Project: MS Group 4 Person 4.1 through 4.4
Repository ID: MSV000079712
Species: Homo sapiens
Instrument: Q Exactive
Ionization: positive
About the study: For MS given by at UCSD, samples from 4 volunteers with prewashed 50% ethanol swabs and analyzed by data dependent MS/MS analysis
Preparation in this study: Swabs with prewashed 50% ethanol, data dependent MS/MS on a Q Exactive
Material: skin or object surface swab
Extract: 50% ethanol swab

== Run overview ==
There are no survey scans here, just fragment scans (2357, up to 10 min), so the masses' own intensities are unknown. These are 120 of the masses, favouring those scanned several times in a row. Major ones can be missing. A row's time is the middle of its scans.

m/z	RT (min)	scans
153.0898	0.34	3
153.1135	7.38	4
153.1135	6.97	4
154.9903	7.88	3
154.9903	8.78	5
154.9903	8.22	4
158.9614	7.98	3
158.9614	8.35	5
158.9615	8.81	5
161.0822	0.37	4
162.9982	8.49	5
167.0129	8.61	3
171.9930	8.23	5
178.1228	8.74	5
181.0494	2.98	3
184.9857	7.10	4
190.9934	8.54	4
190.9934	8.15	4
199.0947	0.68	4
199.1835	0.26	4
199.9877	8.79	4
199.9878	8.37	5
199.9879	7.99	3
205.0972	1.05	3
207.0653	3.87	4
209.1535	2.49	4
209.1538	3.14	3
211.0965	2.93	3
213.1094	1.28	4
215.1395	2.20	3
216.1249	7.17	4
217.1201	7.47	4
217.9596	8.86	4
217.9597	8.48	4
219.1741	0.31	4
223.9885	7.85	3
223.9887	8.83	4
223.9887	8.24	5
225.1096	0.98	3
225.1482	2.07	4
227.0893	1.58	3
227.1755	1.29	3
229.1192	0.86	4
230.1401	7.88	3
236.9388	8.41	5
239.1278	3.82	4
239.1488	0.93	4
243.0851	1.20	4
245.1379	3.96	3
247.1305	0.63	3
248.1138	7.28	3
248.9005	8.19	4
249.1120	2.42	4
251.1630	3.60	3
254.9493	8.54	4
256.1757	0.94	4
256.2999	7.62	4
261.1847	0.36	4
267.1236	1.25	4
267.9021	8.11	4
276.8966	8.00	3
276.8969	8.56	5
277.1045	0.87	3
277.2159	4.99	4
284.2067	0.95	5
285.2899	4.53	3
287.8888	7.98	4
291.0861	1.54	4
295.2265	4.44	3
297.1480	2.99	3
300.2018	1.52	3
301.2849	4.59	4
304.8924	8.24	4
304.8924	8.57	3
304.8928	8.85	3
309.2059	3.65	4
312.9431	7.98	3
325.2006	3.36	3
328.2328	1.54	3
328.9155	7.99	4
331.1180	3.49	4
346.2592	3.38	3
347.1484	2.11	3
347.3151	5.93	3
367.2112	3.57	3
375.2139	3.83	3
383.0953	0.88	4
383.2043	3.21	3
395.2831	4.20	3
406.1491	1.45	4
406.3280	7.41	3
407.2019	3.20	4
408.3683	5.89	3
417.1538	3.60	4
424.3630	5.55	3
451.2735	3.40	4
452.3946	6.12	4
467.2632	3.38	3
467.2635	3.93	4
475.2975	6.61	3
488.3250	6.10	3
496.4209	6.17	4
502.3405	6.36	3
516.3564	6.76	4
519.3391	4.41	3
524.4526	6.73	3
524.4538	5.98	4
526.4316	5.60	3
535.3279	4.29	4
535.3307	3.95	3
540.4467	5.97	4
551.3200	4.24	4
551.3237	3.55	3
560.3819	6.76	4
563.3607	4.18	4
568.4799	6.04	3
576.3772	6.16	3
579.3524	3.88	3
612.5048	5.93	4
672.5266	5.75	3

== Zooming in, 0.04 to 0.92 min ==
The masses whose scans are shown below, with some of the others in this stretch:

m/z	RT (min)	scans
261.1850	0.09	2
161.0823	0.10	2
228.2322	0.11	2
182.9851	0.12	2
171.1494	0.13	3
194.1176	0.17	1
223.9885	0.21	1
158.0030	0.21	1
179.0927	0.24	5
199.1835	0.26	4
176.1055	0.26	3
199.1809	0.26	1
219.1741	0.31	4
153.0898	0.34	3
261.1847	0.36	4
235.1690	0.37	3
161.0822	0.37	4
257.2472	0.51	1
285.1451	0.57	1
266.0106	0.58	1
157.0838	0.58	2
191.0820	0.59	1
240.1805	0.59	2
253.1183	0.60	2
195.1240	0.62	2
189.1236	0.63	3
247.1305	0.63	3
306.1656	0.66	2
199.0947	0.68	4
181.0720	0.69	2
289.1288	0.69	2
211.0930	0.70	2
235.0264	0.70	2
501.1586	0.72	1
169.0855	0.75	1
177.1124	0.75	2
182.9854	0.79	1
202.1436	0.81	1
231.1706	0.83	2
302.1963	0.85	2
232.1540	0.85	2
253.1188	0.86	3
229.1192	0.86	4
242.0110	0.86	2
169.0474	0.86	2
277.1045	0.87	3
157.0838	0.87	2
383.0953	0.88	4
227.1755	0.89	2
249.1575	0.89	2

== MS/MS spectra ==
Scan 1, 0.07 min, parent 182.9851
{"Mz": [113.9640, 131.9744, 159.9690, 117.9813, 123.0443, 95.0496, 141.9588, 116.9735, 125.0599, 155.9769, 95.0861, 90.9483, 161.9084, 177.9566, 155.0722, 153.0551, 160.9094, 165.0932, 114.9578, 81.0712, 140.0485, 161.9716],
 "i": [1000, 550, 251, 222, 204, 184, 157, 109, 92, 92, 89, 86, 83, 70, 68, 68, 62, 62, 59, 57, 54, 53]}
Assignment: Likely iron adduct ion: FeC5H7N2O2+.

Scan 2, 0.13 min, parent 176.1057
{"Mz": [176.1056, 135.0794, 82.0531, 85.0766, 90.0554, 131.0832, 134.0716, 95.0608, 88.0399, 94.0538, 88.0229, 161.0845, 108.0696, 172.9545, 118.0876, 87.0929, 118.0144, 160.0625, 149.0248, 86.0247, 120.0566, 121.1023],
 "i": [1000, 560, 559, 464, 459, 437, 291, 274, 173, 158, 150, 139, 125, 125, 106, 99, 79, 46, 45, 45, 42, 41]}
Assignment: Unknown.

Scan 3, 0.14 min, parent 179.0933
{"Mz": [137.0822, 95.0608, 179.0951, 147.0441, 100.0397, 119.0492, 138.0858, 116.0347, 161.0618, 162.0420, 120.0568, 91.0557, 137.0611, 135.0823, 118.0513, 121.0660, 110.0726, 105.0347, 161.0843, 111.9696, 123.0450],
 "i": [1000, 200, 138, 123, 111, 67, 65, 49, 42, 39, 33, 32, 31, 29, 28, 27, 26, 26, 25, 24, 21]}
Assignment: Ion formula probably C8H11N4O+.
Annotated peaks: 137.0822 = C6H9N4+; 95.0608 = C5H7N2+

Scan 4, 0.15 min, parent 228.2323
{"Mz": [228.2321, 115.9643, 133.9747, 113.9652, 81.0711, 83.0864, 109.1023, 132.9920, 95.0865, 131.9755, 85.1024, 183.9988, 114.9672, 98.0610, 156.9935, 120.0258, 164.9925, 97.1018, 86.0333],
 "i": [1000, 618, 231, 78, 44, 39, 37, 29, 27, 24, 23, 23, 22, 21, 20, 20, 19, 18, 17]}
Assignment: Ion formula probably C14H30NO+. The call may need more than this one scan.

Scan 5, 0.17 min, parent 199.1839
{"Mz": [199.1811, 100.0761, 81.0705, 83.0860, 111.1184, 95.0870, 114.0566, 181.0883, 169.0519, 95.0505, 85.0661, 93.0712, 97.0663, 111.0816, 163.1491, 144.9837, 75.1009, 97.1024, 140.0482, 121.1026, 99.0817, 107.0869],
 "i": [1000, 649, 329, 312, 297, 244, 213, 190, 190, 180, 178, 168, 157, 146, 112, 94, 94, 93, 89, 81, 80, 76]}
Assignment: Unassigned.

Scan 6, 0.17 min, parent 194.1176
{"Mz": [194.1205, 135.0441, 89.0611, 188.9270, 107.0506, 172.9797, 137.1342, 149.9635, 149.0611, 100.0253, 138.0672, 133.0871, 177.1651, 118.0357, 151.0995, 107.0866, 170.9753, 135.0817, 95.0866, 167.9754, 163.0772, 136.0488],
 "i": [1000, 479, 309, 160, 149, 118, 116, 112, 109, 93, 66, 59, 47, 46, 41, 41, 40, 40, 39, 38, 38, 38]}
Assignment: Neutral losses: C2H7N to 149.0611, C3H9N to 135.0441.

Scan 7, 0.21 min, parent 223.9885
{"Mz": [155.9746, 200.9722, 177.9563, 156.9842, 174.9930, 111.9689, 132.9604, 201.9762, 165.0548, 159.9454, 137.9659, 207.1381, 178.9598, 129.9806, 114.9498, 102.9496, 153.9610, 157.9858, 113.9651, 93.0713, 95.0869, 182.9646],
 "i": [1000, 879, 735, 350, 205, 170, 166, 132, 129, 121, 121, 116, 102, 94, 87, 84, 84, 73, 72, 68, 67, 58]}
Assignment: Reads as inorganic or metal-containing ion.

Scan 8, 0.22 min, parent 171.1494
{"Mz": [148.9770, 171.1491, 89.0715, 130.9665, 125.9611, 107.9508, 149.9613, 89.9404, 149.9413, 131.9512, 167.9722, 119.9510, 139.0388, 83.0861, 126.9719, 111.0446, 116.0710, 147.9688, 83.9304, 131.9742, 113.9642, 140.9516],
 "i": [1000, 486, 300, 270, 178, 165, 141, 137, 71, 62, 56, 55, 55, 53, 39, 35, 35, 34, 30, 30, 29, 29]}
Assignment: Ion formula probably C9H19N2O+. This scan alone may not settle the call. Some main peaks are unassigned, so the spectrum may be mixed.

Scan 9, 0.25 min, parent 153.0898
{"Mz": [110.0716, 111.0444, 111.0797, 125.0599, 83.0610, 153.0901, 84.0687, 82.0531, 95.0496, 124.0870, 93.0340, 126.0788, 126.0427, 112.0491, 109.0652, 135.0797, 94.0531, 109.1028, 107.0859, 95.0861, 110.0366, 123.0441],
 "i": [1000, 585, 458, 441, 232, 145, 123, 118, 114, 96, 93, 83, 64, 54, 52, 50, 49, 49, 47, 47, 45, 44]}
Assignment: Neutral losses: C2H4 to 125.0599, C2H2O to 111.0797. By mass alone: 125.0599 C7H9O2+, 124.0870 C6H10N3+, 111.0444 C6H7O2+, 109.0652 C7H9O+, 95.0496 C6H7O+, 93.0340 C6H5O+, 83.0610 C4H7N2+.

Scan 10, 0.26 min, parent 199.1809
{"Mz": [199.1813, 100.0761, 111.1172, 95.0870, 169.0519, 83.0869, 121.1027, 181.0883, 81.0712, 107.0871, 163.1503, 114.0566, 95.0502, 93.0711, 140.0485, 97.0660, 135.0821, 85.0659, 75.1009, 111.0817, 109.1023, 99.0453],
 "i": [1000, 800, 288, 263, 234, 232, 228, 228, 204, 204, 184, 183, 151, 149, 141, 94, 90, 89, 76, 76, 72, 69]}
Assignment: Ion formula probably C11H23N2O+. The call may need more than this one scan.

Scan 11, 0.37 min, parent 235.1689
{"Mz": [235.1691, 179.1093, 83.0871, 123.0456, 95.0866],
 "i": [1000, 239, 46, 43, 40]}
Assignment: Ion formula probably C15H23O2+.

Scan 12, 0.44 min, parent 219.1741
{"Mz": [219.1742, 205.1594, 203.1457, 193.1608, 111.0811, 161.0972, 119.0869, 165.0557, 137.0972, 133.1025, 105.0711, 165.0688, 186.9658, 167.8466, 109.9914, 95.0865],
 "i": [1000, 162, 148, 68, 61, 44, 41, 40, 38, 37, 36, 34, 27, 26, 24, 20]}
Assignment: Ion formula probably C15H23O+.

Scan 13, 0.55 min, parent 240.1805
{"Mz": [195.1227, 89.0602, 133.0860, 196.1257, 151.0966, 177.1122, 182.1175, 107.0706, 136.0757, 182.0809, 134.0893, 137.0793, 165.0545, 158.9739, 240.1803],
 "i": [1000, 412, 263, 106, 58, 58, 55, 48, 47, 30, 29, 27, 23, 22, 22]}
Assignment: Likely 3,6,9,12-Tetraoxatetradecan-1-ol, CCOCCOCCOCCOCCO (C10H22O5, [M+NH4]+). Likely class: Organooxygen compounds.
Annotated peaks: 240.1803 = precursor; 195.1227 = C8H19O5+; 177.1122 = C8H17O4+; 151.0966 = C6H15O4+ from *OCCOCCOCCO; 107.0706 = C4H11O3+ from *OCCOCCO; 89.0602 = C4H9O2+
Ranked candidates for C10H22O5 [M+NH4]+: 3,6,9,12-Tetraoxatetradecan-1-ol, CCOCCOCCOCCOCCO, p=72%; something else, p=28%

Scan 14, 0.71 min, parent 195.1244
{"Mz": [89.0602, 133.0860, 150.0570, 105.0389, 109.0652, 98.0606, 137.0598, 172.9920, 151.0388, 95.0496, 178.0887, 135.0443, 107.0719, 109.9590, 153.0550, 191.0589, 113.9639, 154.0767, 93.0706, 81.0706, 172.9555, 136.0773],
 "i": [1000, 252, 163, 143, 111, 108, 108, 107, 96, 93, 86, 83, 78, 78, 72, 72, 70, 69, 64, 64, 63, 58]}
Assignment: By mass alone: 133.0860 C6H13O3+, 98.0606 C5H8NO+, 89.0602 C4H9O2+.

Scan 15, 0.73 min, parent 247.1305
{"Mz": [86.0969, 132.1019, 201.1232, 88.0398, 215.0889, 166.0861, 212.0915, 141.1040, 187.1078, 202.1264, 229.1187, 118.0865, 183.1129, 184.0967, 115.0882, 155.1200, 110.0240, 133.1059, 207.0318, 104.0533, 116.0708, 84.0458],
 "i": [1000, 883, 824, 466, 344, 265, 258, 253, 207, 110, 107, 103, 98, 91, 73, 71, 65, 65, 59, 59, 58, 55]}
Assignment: Ion C10H19N2O5+, likely [M+H]+ of C10H18N2O5; structure open. Likely class: Carboxylic acids and derivatives.
Annotated peaks: 229.1187 = C10H17N2O4+; 212.0915 = C10H14NO4+; 201.1232 = C9H17N2O3+; 187.1078 = C8H15N2O3+; 184.0967 = C9H14NO3+; 183.1129 = C9H15N2O2+; 166.0861 = C9H12NO2+; 132.1019 = C6H14NO2+; 118.0865 = C5H12NO2+; 116.0708 = C5H10NO2+; 110.0240 = C5H4NO2+; 88.0398 = C3H6NO2+; 86.0969 = C5H12N+

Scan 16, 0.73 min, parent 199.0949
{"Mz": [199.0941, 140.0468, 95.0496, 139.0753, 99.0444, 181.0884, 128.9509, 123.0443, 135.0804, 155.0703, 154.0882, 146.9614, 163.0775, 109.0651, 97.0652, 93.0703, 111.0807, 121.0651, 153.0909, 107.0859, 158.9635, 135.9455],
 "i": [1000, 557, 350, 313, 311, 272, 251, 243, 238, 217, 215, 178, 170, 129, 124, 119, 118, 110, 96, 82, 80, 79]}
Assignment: Ion formula probably C8H16NaO4+. Another ion of the same compound would help confirm this.

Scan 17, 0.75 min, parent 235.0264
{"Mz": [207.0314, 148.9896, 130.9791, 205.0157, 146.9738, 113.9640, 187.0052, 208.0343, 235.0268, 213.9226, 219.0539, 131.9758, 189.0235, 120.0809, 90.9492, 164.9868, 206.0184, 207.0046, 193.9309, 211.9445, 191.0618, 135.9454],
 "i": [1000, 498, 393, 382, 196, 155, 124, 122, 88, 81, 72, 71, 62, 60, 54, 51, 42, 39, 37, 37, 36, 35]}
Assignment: Likely iron adduct ion: FeC7H15O5+.

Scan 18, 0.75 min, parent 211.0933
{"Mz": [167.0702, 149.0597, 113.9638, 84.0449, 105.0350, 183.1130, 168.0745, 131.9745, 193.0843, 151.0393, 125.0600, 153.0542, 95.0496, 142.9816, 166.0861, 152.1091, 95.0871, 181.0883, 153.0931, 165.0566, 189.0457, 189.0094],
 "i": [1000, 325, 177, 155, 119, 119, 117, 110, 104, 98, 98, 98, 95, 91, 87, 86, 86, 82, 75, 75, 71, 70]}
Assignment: Unassigned.

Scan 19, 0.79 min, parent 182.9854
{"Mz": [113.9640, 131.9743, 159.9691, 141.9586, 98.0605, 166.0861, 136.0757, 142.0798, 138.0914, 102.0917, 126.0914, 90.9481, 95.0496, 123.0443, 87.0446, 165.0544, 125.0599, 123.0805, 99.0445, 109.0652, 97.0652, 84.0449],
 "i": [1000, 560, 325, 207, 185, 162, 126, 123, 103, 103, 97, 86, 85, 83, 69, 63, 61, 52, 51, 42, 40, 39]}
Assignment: Likely iron adduct ion: FeC5H7N2O2+. This scan alone may not settle the call.

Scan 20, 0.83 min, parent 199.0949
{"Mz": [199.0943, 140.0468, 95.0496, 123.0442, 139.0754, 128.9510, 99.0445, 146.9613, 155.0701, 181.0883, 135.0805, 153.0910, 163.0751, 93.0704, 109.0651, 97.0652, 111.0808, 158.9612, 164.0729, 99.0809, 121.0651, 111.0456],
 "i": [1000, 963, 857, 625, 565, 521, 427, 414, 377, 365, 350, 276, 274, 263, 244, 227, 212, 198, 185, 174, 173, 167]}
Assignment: Ion formula probably C8H16NaO4+. Another ion of the same compound would help confirm this.

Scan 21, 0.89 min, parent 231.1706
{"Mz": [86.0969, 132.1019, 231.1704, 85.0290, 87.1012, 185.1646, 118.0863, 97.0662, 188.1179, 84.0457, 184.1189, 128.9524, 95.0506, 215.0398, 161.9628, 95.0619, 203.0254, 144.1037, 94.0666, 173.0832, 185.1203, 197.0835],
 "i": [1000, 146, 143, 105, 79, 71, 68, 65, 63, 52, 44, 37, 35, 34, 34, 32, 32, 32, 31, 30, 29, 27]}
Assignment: Ion C11H23N2O3+, likely [M+H]+ of C11H22N2O3; structure open. Likely class: Carboxylic acids and derivatives. This scan alone may not settle the call.
Annotated peaks: 231.1704 = precursor; 185.1646 = C10H21N2O+; 132.1019 = C6H14NO2+; 118.0863 = C5H12NO2+; 86.0969 = C5H12N+; 85.0290 = C4H5O2+

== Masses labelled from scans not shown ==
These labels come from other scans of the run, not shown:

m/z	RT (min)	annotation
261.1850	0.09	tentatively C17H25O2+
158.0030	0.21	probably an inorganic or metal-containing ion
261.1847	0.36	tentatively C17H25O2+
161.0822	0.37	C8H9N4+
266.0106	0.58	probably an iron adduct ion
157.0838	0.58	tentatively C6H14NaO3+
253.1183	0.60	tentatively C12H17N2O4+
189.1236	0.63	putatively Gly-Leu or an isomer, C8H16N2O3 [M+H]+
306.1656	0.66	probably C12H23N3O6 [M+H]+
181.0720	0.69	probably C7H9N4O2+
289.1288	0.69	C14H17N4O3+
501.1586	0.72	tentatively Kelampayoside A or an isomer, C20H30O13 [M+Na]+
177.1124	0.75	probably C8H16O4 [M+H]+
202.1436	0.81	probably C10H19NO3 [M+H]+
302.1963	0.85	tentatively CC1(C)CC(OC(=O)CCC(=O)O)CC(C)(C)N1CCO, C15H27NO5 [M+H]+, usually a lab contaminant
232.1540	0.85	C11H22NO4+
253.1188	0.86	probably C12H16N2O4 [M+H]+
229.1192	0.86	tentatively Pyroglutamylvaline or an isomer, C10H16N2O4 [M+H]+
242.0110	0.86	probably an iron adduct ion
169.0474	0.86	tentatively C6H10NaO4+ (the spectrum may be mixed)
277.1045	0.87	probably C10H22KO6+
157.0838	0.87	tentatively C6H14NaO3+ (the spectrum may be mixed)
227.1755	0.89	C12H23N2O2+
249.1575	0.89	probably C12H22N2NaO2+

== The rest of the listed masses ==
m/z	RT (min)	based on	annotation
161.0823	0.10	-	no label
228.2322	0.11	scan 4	tentatively C14H30NO+
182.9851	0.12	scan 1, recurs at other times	probably an iron adduct ion (perhaps background, or a peak's tail)
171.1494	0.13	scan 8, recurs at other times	tentatively C9H19N2O+ (the spectrum may be mixed) (perhaps background, or a peak's tail)
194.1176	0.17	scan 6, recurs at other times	no label (perhaps background, or a peak's tail)
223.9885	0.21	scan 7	probably an inorganic or metal-containing ion
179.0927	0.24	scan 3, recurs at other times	tentatively C8H11N4O+ (perhaps background, or a peak's tail)
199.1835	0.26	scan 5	no label
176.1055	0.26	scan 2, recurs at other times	no label (perhaps background, or a peak's tail)
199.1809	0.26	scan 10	tentatively C11H23N2O+
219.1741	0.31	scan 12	tentatively C15H23O+
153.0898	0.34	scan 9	no label
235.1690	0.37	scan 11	tentatively C15H23O2+
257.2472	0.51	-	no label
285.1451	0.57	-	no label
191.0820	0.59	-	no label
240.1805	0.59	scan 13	likely 3,6,9,12-Tetraoxatetradecan-1-ol, C10H22O5 [M+NH4]+, usually a lab contaminant
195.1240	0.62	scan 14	no label
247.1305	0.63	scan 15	probably C10H18N2O5 [M+H]+
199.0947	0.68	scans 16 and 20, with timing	probably [M+Na]+ of the molecule that gives 177.1124 (C8H16O4)
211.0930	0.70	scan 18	no label
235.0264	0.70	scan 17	probably an iron adduct ion
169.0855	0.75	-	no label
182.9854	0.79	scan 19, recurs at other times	probably an iron adduct ion (perhaps background, or a peak's tail)
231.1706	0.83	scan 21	probably C11H22N2O3 [M+H]+
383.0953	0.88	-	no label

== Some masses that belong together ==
- At 0.75 min, 2 masses probably come from one molecule, C8H16O4: 177.1124 [M+H]+ and 199.0947 [M+Na]+.